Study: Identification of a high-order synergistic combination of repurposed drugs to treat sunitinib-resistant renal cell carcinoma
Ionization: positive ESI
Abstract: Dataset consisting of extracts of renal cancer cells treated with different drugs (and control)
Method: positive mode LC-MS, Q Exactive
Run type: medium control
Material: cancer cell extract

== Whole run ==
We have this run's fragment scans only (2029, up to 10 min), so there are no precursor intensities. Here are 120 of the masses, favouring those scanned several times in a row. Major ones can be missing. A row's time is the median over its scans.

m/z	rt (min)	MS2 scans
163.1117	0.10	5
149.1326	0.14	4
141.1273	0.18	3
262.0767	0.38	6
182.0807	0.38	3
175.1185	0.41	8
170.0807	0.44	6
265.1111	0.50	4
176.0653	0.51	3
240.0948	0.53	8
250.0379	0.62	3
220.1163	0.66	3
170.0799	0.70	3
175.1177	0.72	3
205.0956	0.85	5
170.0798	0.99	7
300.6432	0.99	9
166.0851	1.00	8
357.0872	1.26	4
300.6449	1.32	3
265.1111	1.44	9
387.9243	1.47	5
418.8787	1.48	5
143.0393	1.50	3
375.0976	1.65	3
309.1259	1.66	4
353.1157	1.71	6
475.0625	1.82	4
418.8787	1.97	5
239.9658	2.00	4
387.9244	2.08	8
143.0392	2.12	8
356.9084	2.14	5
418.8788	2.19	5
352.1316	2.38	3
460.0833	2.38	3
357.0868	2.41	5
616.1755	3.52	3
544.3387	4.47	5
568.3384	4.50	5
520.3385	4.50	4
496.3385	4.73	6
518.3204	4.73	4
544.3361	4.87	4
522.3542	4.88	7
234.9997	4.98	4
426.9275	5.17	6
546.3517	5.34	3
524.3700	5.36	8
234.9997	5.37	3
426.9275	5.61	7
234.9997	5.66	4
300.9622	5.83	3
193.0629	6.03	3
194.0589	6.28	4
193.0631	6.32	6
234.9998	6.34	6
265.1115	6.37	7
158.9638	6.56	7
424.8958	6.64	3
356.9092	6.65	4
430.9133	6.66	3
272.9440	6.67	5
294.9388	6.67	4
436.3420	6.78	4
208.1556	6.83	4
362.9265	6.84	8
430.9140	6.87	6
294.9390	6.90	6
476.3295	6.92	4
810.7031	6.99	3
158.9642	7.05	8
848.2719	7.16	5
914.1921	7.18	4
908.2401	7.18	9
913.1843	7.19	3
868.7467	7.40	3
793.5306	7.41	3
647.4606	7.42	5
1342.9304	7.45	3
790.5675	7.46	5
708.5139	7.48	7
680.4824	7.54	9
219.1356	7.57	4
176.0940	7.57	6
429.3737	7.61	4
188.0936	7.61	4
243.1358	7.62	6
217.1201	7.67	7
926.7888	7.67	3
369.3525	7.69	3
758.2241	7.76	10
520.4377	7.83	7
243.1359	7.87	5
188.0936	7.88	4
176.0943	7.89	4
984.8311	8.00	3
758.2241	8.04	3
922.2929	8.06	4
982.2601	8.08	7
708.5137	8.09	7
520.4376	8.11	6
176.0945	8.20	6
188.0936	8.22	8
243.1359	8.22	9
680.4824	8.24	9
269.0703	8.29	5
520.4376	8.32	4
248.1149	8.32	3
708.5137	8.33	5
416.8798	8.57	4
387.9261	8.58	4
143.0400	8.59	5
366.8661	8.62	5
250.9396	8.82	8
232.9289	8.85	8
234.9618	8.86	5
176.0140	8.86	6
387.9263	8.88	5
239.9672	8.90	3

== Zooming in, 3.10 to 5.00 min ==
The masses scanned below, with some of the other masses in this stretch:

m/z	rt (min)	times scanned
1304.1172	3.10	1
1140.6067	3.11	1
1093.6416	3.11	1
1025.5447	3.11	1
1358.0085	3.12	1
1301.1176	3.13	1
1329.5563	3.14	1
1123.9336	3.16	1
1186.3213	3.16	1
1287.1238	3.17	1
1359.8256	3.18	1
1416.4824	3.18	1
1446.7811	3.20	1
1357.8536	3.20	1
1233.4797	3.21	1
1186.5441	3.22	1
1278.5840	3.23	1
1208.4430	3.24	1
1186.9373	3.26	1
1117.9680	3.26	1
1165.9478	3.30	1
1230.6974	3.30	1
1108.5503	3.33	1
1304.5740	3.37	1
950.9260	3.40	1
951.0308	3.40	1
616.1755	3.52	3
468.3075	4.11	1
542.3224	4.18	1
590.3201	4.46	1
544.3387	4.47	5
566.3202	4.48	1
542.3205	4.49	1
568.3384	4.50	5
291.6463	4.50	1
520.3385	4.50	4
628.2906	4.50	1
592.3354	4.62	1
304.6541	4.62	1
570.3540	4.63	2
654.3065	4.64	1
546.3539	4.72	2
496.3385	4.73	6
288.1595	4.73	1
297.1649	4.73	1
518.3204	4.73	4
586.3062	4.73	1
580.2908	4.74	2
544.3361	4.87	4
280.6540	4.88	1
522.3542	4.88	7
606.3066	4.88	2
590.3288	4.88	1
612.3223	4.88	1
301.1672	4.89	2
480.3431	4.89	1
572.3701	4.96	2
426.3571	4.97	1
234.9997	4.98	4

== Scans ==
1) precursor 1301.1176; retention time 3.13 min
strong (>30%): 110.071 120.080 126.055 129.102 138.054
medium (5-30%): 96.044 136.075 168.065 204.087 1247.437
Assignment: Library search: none. No formula scored well. Low-mass fragments fit 168.065 C8H10NO3+, 138.054 C7H8NO2+, 136.075 C8H10NO+, 129.102 C6H13N2O+, 126.055 C6H8NO2+, 120.080 C8H10N+, 110.071 C5H8N3+, 96.044 C5H6NO+. Often a marker: 136.075 (tyrosine immonium), 120.080 (phenylalanine immonium), 110.071 (histidine immonium); isomers are possible.

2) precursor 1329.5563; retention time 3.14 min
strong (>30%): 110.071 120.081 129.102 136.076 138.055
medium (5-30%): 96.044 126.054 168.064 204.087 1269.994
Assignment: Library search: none. No formula scored well. Low-mass fragments fit 138.055 C7H8NO2+, 136.076 C8H10NO+, 129.102 C6H13N2O+, 126.054 C6H8NO2+, 120.081 C8H10N+, 110.071 C5H8N3+, 96.044 C5H6NO+. Often a marker: 136.076 (tyrosine immonium), 120.081 (phenylalanine immonium), 110.071 (histidine immonium); isomers are possible.

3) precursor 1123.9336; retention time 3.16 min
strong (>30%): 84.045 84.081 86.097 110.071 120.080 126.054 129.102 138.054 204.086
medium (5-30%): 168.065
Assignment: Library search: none. No formula scored well. Low-mass fragments fit 138.054 C7H8NO2+, 129.102 C6H13N2O+, 126.054 C6H8NO2+, 120.080 C8H10N+, 110.071 C5H8N3+, 86.097 C5H12N+, 84.081 C5H10N+, 84.045 C4H6NO+. Often a marker: 120.080 (phenylalanine immonium), 110.071 (histidine immonium), 86.097 (leucine or isoleucine immonium); isomers are possible.

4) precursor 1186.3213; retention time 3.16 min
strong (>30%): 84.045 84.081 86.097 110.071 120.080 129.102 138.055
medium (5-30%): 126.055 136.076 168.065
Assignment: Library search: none. No formula scored well. Low-mass fragments fit 168.065 C8H10NO3+, 138.055 C7H8NO2+, 136.076 C8H10NO+, 129.102 C6H13N2O+, 126.055 C6H8NO2+, 120.080 C8H10N+, 110.071 C5H8N3+, 86.097 C5H12N+, 84.081 C5H10N+, 84.045 C4H6NO+. Often a marker: 136.076 (tyrosine immonium), 120.080 (phenylalanine immonium), 110.071 (histidine immonium); isomers are possible.

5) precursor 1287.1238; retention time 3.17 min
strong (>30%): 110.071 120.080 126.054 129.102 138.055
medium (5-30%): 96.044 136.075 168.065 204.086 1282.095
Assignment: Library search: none. No formula scored well. Low-mass fragments fit 168.065 C8H10NO3+, 138.055 C7H8NO2+, 136.075 C8H10NO+, 129.102 C6H13N2O+, 126.054 C6H8NO2+, 120.080 C8H10N+, 110.071 C5H8N3+, 96.044 C5H6NO+. Often a marker: 136.075 (tyrosine immonium), 120.080 (phenylalanine immonium), 110.071 (histidine immonium); isomers are possible.

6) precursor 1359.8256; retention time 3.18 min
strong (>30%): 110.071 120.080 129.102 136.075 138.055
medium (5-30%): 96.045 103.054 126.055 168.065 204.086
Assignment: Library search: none. No formula scored well. Low-mass fragments fit 168.065 C8H10NO3+, 138.055 C7H8NO2+, 136.075 C8H10NO+, 129.102 C6H13N2O+, 126.055 C6H8NO2+, 120.080 C8H10N+, 110.071 C5H8N3+, 103.054 C8H7+, 96.045 C5H6NO+. Often a marker: 136.075 (tyrosine immonium), 120.080 (phenylalanine immonium), 110.071 (histidine immonium); isomers are possible.

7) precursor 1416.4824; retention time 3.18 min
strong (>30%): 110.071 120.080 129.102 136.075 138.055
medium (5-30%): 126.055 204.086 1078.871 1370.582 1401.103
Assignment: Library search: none. No formula scored well. Low-mass fragments fit 138.055 C7H8NO2+, 136.075 C8H10NO+, 129.102 C6H13N2O+, 126.055 C6H8NO2+, 120.080 C8H10N+, 110.071 C5H8N3+. Often a marker: 136.075 (tyrosine immonium), 120.080 (phenylalanine immonium), 110.071 (histidine immonium); isomers are possible.

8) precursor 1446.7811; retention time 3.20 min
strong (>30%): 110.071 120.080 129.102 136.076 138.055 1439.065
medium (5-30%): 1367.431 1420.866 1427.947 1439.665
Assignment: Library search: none. No formula scored well. Low-mass fragments fit 138.055 C7H8NO2+, 136.076 C8H10NO+, 129.102 C6H13N2O+, 120.080 C8H10N+, 110.071 C5H8N3+. Often a marker: 136.076 (tyrosine immonium), 120.080 (phenylalanine immonium), 110.071 (histidine immonium); isomers are possible.

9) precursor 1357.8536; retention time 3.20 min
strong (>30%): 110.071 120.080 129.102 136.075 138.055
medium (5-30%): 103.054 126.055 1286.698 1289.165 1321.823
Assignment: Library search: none. No formula scored well. Low-mass fragments fit 138.055 C7H8NO2+, 136.075 C8H10NO+, 129.102 C6H13N2O+, 126.055 C6H8NO2+, 120.080 C8H10N+, 110.071 C5H8N3+, 103.054 C8H7+. Often a marker: 136.075 (tyrosine immonium), 120.080 (phenylalanine immonium), 110.071 (histidine immonium); isomers are possible.

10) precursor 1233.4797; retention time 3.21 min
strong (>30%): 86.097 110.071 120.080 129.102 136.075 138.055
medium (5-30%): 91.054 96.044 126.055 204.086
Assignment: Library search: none. No formula scored well. Low-mass fragments fit 138.055 C7H8NO2+, 136.075 C8H10NO+, 129.102 C6H13N2O+, 126.055 C6H8NO2+, 120.080 C8H10N+, 110.071 C5H8N3+, 96.044 C5H6NO+, 91.054 C7H7+, 86.097 C5H12N+. Often a marker: 136.075 (tyrosine immonium), 120.080 (phenylalanine immonium), 110.071 (histidine immonium); isomers are possible.

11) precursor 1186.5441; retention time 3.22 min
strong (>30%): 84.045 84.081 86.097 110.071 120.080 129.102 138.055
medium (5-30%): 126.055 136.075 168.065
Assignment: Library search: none. No formula scored well. Low-mass fragments fit 168.065 C8H10NO3+, 138.055 C7H8NO2+, 136.075 C8H10NO+, 129.102 C6H13N2O+, 126.055 C6H8NO2+, 120.080 C8H10N+, 110.071 C5H8N3+, 86.097 C5H12N+, 84.081 C5H10N+, 84.045 C4H6NO+. Often a marker: 136.075 (tyrosine immonium), 120.080 (phenylalanine immonium), 110.071 (histidine immonium); isomers are possible.

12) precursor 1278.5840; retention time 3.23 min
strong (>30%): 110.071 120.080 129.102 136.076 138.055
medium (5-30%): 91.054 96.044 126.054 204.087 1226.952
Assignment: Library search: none. No formula scored well. Low-mass fragments fit 138.055 C7H8NO2+, 136.076 C8H10NO+, 129.102 C6H13N2O+, 126.054 C6H8NO2+, 120.080 C8H10N+, 110.071 C5H8N3+, 96.044 C5H6NO+, 91.054 C7H7+. Often a marker: 136.076 (tyrosine immonium), 120.080 (phenylalanine immonium), 110.071 (histidine immonium); isomers are possible.

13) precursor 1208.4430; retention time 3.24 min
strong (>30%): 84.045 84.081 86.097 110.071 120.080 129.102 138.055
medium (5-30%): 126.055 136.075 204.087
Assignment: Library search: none. No formula scored well. Low-mass fragments fit 138.055 C7H8NO2+, 136.075 C8H10NO+, 129.102 C6H13N2O+, 126.055 C6H8NO2+, 120.080 C8H10N+, 110.071 C5H8N3+, 86.097 C5H12N+, 84.081 C5H10N+, 84.045 C4H6NO+. Often a marker: 136.075 (tyrosine immonium), 120.080 (phenylalanine immonium), 110.071 (histidine immonium); isomers are possible.

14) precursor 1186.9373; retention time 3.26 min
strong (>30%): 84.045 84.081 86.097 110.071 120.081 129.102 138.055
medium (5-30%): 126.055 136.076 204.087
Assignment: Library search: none. No formula scored well. Low-mass fragments fit 138.055 C7H8NO2+, 136.076 C8H10NO+, 129.102 C6H13N2O+, 126.055 C6H8NO2+, 120.081 C8H10N+, 110.071 C5H8N3+, 86.097 C5H12N+, 84.081 C5H10N+, 84.045 C4H6NO+. Often a marker: 136.076 (tyrosine immonium), 120.081 (phenylalanine immonium), 110.071 (histidine immonium); isomers are possible.

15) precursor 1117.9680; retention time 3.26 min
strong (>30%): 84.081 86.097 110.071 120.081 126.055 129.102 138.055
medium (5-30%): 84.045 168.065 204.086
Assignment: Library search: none. No formula scored well. Low-mass fragments fit 168.065 C8H10NO3+, 138.055 C7H8NO2+, 129.102 C6H13N2O+, 126.055 C6H8NO2+, 120.081 C8H10N+, 110.071 C5H8N3+, 86.097 C5H12N+, 84.081 C5H10N+, 84.045 C4H6NO+. Often a marker: 120.081 (phenylalanine immonium), 110.071 (histidine immonium), 86.097 (leucine or isoleucine immonium); isomers are possible.

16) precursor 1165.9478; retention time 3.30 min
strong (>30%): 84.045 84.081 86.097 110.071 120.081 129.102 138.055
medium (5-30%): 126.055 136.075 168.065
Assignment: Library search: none. No formula scored well. Low-mass fragments fit 168.065 C8H10NO3+, 138.055 C7H8NO2+, 136.075 C8H10NO+, 129.102 C6H13N2O+, 126.055 C6H8NO2+, 120.081 C8H10N+, 110.071 C5H8N3+, 86.097 C5H12N+, 84.081 C5H10N+, 84.045 C4H6NO+. Often a marker: 136.075 (tyrosine immonium), 120.081 (phenylalanine immonium), 110.071 (histidine immonium); isomers are possible.

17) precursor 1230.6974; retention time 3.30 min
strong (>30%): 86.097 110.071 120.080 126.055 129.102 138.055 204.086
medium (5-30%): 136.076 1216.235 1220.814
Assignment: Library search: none. No formula scored well. Low-mass fragments fit 138.055 C7H8NO2+, 136.076 C8H10NO+, 129.102 C6H13N2O+, 126.055 C6H8NO2+, 120.080 C8H10N+, 110.071 C5H8N3+, 86.097 C5H12N+. Often a marker: 136.076 (tyrosine immonium), 120.080 (phenylalanine immonium), 110.071 (histidine immonium); isomers are possible.

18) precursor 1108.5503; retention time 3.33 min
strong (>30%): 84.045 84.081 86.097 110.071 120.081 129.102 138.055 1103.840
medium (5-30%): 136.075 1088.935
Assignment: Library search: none. No formula scored well. Low-mass fragments fit 138.055 C7H8NO2+, 136.075 C8H10NO+, 129.102 C6H13N2O+, 120.081 C8H10N+, 110.071 C5H8N3+, 86.097 C5H12N+, 84.081 C5H10N+, 84.045 C4H6NO+. Often a marker: 136.075 (tyrosine immonium), 120.081 (phenylalanine immonium), 110.071 (histidine immonium); isomers are possible.

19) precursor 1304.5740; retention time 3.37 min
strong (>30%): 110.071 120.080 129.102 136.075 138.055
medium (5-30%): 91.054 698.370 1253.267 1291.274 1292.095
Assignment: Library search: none. No formula scored well. Low-mass fragments fit 138.055 C7H8NO2+, 136.075 C8H10NO+, 129.102 C6H13N2O+, 120.080 C8H10N+, 110.071 C5H8N3+, 91.054 C7H7+. Often a marker: 136.075 (tyrosine immonium), 120.080 (phenylalanine immonium), 110.071 (histidine immonium); isomers are possible.

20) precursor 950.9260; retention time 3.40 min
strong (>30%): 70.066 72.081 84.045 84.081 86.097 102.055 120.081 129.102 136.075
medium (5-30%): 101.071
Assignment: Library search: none. No formula scored well. Low-mass fragments fit 136.075 C8H10NO+, 129.102 C6H13N2O+, 120.081 C8H10N+, 102.055 C4H8NO2+, 101.071 C4H9N2O+, 86.097 C5H12N+, 84.081 C5H10N+, 84.045 C4H6NO+, 72.081 C4H10N+, 70.066 C4H8N+. Often a marker: 136.075 (tyrosine immonium), 120.081 (phenylalanine immonium), 86.097 (leucine or isoleucine immonium); isomers are possible.

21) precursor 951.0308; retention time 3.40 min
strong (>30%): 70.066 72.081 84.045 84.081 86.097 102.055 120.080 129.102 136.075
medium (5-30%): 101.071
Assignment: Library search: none. No formula scored well. Low-mass fragments fit 136.075 C8H10NO+, 129.102 C6H13N2O+, 120.080 C8H10N+, 102.055 C4H8NO2+, 101.071 C4H9N2O+, 86.097 C5H12N+, 84.081 C5H10N+, 84.045 C4H6NO+, 72.081 C4H10N+, 70.066 C4H8N+. Often a marker: 136.075 (tyrosine immonium), 120.080 (phenylalanine immonium), 86.097 (leucine or isoleucine immonium); isomers are possible.

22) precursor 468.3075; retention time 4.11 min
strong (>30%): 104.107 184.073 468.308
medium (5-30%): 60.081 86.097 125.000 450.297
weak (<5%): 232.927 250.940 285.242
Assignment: Level 3: LPC 14:0 | C22H46NO7P | [M+H]+. The spectrum gives chain length, not branching or attachment site.
Peaks: 60.081 C3H10N+ | 86.097 C5H12N+ | 104.107 C5H14NO+ | 125.000 C2H6O4P+ | 184.073 C5H15NO4P+ | 450.297 C22H45NO6P+ (H2O lost) | 468.308 C22H47NO7P+ (precursor)

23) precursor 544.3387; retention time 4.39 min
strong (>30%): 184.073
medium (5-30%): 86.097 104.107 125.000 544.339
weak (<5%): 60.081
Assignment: Fragments are those of a lysophosphatidylcholine. Mass fits LPC 20:4, C28H50NO7P, as [M+H]+.
Peaks: 60.081 C3H10N+ | 86.097 C5H12N+ | 104.107 C5H14NO+ | 125.000 C2H6O4P+ | 184.073 C5H15NO4P+ | 544.339 C28H51NO7P+ (precursor)

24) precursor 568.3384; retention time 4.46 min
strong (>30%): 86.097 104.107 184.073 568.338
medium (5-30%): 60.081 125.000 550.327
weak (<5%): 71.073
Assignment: Lipid: LPC 22:6 (C30H50NO7P, [M+H]+). The chain is known only by its carbons and double bonds.
Peaks: 60.081 C3H10N+ | 86.097 C5H12N+ | 104.107 C5H14NO+ | 125.000 C2H6O4P+ | 184.073 C5H15NO4P+ | 550.327 C30H49NO6P+ (H2O lost) | 568.338 C30H51NO7P+ (precursor)

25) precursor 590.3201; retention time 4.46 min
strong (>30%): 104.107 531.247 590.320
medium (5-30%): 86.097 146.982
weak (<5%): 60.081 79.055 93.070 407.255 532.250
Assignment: Elutes with scan 24, and together they fit one molecule, C30H50NO7P, as [M+H]+ there and [M+Na]+ here. A weak lead: LPC 22:6, C30H50NO7P, [M+Na]+. (p = 0.70).
Peaks: 86.097 C5H12N+ | 104.107 C5H14NO+ | 146.982 C2H5NaO4P+ | 531.247 C27H41NaO7P+ (C3H9N lost) | 590.320 C30H50NNaO7P+ (precursor)

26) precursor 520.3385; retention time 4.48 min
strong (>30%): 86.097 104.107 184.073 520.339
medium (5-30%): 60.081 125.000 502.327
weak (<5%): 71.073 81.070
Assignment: LPC 18:2, C26H50NO7P, [M+H]+; lysophosphatidylcholine by its class-specific fragments.
Peaks: 60.081 C3H10N+ | 86.097 C5H12N+ | 104.107 C5H14NO+ | 125.000 C2H6O4P+ | 184.073 C5H15NO4P+ | 502.327 C26H49NO6P+ (H2O lost) | 520.339 C26H51NO7P+ (precursor)

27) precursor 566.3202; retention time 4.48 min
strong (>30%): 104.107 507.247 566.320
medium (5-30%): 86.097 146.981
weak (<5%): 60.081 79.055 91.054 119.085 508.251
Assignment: Appears at about the same time as scan 23, and the two masses fit one molecule, C28H50NO7P, as [M+H]+ there and [M+Na]+ here. A weak lead: LPC 20:4, C28H50NO7P, [M+Na]+. (p = 0.54).
Peaks: 86.097 C5H12N+ | 104.107 C5H14NO+ | 146.981 C2H5NaO4P+ | 507.247 C25H41NaO7P+ (C3H9N lost) | 566.320 C28H50NNaO7P+ (precursor)

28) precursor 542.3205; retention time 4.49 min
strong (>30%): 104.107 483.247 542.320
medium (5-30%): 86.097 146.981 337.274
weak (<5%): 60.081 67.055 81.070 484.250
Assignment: Elutes with scan 26, and together they fit one molecule, C26H50NO7P, as [M+H]+ there and [M+Na]+ here. The ion is then C26H50NNaO7P+.
Peaks: 86.097 C5H12N+ | 104.107 C5H14NO+ | 146.981 C2H5NaO4P+ | 337.274 C21H37O3+ | 483.247 C23H41NaO7P+ (C3H9N lost) | 542.320 C26H50NNaO7P+ (precursor)

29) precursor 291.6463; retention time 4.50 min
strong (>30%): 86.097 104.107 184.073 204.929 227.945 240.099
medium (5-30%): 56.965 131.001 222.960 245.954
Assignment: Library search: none. No formula scored well. Low-mass fragments fit 86.097 C5H12N+.

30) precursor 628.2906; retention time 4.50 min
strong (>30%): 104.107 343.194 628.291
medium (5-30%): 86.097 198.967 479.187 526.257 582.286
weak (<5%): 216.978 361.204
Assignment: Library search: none. Formula candidates: C32H47NNaO8S+ 0.13. Mass differences fit CH2O2 to 582.286. Low-mass fragments fit 104.107 C5H14NO+, 86.097 C5H12N+. Often a marker: 104.107 (choline); isomers are possible.

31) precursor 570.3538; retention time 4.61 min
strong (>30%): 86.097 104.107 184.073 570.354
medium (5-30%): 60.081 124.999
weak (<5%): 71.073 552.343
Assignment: LPC 22:5, C30H52NO7P, [M+H]+; lysophosphatidylcholine by its class-specific fragments.
Peaks: 60.081 C3H10N+ | 86.097 C5H12N+ | 104.107 C5H14NO+ | 124.999 C2H6O4P+ | 184.073 C5H15NO4P+ | 552.343 C30H51NO6P+ (H2O lost) | 570.354 C30H53NO7P+ (precursor)

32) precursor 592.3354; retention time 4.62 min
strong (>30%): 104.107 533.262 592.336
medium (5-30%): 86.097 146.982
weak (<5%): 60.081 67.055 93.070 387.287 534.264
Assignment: Appears at about the same time as scan 31, and together they fit one molecule, C30H52NO7P, as [M+H]+ there and [M+Na]+ here. A weak lead: LPC 22:5, C30H52NO7P, [M+Na]+. (p = 0.57).
Peaks: 86.097 C5H12N+ | 104.107 C5H14NO+ | 146.982 C2H5NaO4P+ | 533.262 C27H43NaO7P+ (C3H9N lost) | 592.336 C30H52NNaO7P+ (precursor)

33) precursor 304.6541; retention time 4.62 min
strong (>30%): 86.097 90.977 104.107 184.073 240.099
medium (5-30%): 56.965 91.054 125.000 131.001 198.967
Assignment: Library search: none. No formula scored well. Low-mass fragments fit 104.107 C5H14NO+, 91.054 C7H7+, 86.097 C5H12N+. Often a marker: 104.107 (choline), 91.054 (benzyl or tropylium); isomers are possible.

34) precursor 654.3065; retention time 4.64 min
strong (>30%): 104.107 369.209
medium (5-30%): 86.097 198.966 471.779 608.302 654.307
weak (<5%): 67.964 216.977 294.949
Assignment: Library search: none. No formula scored well. Mass differences fit CH2O2 to 608.302. Low-mass fragments fit 104.107 C5H14NO+, 86.097 C5H12N+. Often a marker: 104.107 (choline), 86.097 (leucine or isoleucine immonium); isomers are possible.

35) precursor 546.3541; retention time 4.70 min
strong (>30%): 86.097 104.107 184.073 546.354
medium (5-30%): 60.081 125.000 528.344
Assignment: Level 3: LPC 20:3 | C28H52NO7P | [M+H]+.
Peaks: 60.081 C3H10N+ | 86.097 C5H12N+ | 104.107 C5H14NO+ | 125.000 C2H6O4P+ | 184.073 C5H15NO4P+ | 528.344 C28H51NO6P+ (H2O lost) | 546.354 C28H53NO7P+ (precursor)

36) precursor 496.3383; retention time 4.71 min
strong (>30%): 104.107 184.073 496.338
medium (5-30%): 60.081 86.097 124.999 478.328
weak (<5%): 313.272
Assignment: [M+H]+ of LPC 16:0, C24H50NO7P (rule-based lipid annotation).
Peaks: 60.081 C3H10N+ | 86.097 C5H12N+ | 104.107 C5H14NO+ | 124.999 C2H6O4P+ | 184.073 C5H15NO4P+ | 478.328 C24H49NO6P+ (H2O lost) | 496.338 C24H51NO7P+ (precursor)

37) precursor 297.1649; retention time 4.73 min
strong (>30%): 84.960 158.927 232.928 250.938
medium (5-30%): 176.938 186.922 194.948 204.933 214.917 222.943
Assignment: Likely inorganic or metal-containing ion. (p = 0.80)

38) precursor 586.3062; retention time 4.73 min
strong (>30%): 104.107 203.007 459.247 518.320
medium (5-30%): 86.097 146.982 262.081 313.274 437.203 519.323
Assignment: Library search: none. No formula scored well. Low-mass fragments fit 104.107 C5H14NO+, 86.097 C5H12N+. Often a marker: 104.107 (choline), 86.097 (leucine or isoleucine immonium); isomers are possible.

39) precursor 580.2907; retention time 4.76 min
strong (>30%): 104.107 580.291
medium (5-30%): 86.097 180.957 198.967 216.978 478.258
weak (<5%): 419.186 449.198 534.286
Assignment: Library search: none. No formula scored well. Low-mass fragments fit 104.107 C5H14NO+, 86.097 C5H12N+. Often a marker: 104.107 (choline); isomers are possible.

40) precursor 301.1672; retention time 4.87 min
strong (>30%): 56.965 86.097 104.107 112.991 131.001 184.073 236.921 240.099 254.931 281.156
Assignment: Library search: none. No formula scored well. Low-mass fragments fit 104.107 C5H14NO+, 86.097 C5H12N+. Often a marker: 104.107 (choline); isomers are possible.

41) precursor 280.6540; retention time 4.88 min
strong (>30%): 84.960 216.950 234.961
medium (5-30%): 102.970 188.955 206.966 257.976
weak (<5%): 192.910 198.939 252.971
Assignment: Likely inorganic or metal-containing ion. (p = 0.65)

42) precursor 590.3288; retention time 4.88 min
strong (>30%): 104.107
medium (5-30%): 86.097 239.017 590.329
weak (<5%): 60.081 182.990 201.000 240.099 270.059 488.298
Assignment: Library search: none. No formula scored well. Low-mass fragments fit 104.107 C5H14NO+, 86.097 C5H12N+. Often a marker: 104.107 (choline); isomers are possible.

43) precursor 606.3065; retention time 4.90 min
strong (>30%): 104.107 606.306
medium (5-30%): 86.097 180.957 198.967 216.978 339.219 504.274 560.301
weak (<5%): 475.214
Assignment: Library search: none. Formula candidates: C30H49NNaO8S+ 0.21. Low-mass fragments fit 104.107 C5H14NO+, 86.097 C5H12N+. Often a marker: 104.107 (choline); isomers are possible.

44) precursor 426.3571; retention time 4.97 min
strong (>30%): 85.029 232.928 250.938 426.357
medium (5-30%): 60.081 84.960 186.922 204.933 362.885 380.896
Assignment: Ion formula C25H48NO4+; adduct and structure open. Much of the strong signal is not assigned to this ion.

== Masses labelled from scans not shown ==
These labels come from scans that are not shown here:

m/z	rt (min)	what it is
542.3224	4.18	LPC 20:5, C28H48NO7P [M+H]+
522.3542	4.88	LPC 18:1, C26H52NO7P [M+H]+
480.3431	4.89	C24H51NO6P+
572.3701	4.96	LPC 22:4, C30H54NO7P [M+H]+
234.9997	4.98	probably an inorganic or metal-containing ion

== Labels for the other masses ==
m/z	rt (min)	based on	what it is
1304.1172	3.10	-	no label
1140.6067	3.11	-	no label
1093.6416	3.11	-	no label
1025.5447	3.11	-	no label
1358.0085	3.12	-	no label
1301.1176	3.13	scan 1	no label
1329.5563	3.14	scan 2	no label
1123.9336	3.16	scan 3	no label
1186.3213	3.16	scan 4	no label
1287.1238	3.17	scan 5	no label
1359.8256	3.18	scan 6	no label
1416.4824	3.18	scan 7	no label
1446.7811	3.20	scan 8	no label
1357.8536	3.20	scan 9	no label
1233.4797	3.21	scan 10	no label
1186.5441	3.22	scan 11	no label
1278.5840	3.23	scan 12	no label
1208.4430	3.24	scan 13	no label
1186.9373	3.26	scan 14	no label
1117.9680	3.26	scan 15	no label
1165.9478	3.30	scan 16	no label
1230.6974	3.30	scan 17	no label
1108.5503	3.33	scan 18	no label
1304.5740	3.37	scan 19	no label
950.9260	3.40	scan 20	no label
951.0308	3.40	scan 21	no label
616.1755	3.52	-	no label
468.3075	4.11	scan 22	LPC 14:0, C22H46NO7P [M+H]+
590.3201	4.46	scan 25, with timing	probably [M+Na]+ of the molecule that gives 568.3384 (LPC 22:6)
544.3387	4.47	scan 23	LPC 20:4, C28H50NO7P [M+H]+
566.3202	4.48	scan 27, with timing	probably [M+Na]+ of the molecule that gives 544.3387 (LPC 20:4)
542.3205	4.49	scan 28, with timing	probably [M+Na]+ of the molecule that gives 520.3385 (LPC 18:2)
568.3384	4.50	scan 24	LPC 22:6, C30H50NO7P [M+H]+
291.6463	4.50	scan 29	no label
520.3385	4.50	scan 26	LPC 18:2, C26H50NO7P [M+H]+
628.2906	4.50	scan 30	no label
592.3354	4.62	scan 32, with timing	probably [M+Na]+ of the molecule that gives 570.3540 (LPC 22:5)
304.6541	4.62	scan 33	no label
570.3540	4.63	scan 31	LPC 22:5, C30H52NO7P [M+H]+
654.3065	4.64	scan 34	no label
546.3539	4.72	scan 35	LPC 20:3, C28H52NO7P [M+H]+
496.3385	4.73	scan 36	LPC 16:0, C24H50NO7P [M+H]+
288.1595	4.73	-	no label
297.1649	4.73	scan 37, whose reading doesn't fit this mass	no label
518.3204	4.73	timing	probably [M+Na]+ of the molecule that gives 496.3385 (LPC 16:0)
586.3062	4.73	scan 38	no label
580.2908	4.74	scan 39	no label
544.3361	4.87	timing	probably [M+Na]+ of the molecule that gives 522.3542 (LPC 18:1)
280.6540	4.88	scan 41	probably an inorganic or metal-containing ion
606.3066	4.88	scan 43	no label
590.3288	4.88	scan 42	no label
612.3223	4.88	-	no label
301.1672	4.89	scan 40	no label
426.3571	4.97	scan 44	probably C25H48NO4+ (the spectrum may be mixed)

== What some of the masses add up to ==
- At 4.47 min, 2 masses probably come from one molecule, LPC 20:4 (C28H50NO7P): 544.3387 [M+H]+ and 566.3202 [M+Na]+.
- At 4.50 min, 2 masses probably come from one molecule, LPC 22:6 (C30H50NO7P): 568.3384 [M+H]+ and 590.3201 [M+Na]+.
- At 4.50 min, 2 masses probably come from one molecule, LPC 18:2 (C26H50NO7P): 520.3385 [M+H]+ and 542.3205 [M+Na]+.
- At 4.63 min, 2 masses probably come from one molecule, LPC 22:5 (C30H52NO7P): 570.3540 [M+H]+ and 592.3354 [M+Na]+.
- At 4.73 min, 2 masses probably come from one molecule, LPC 16:0 (C24H50NO7P): 496.3385 [M+H]+ and 518.3204 [M+Na]+.
- At 4.88 min, 2 masses probably come from one molecule, LPC 18:1 (C26H52NO7P): 522.3542 [M+H]+ and 544.3361 [M+Na]+.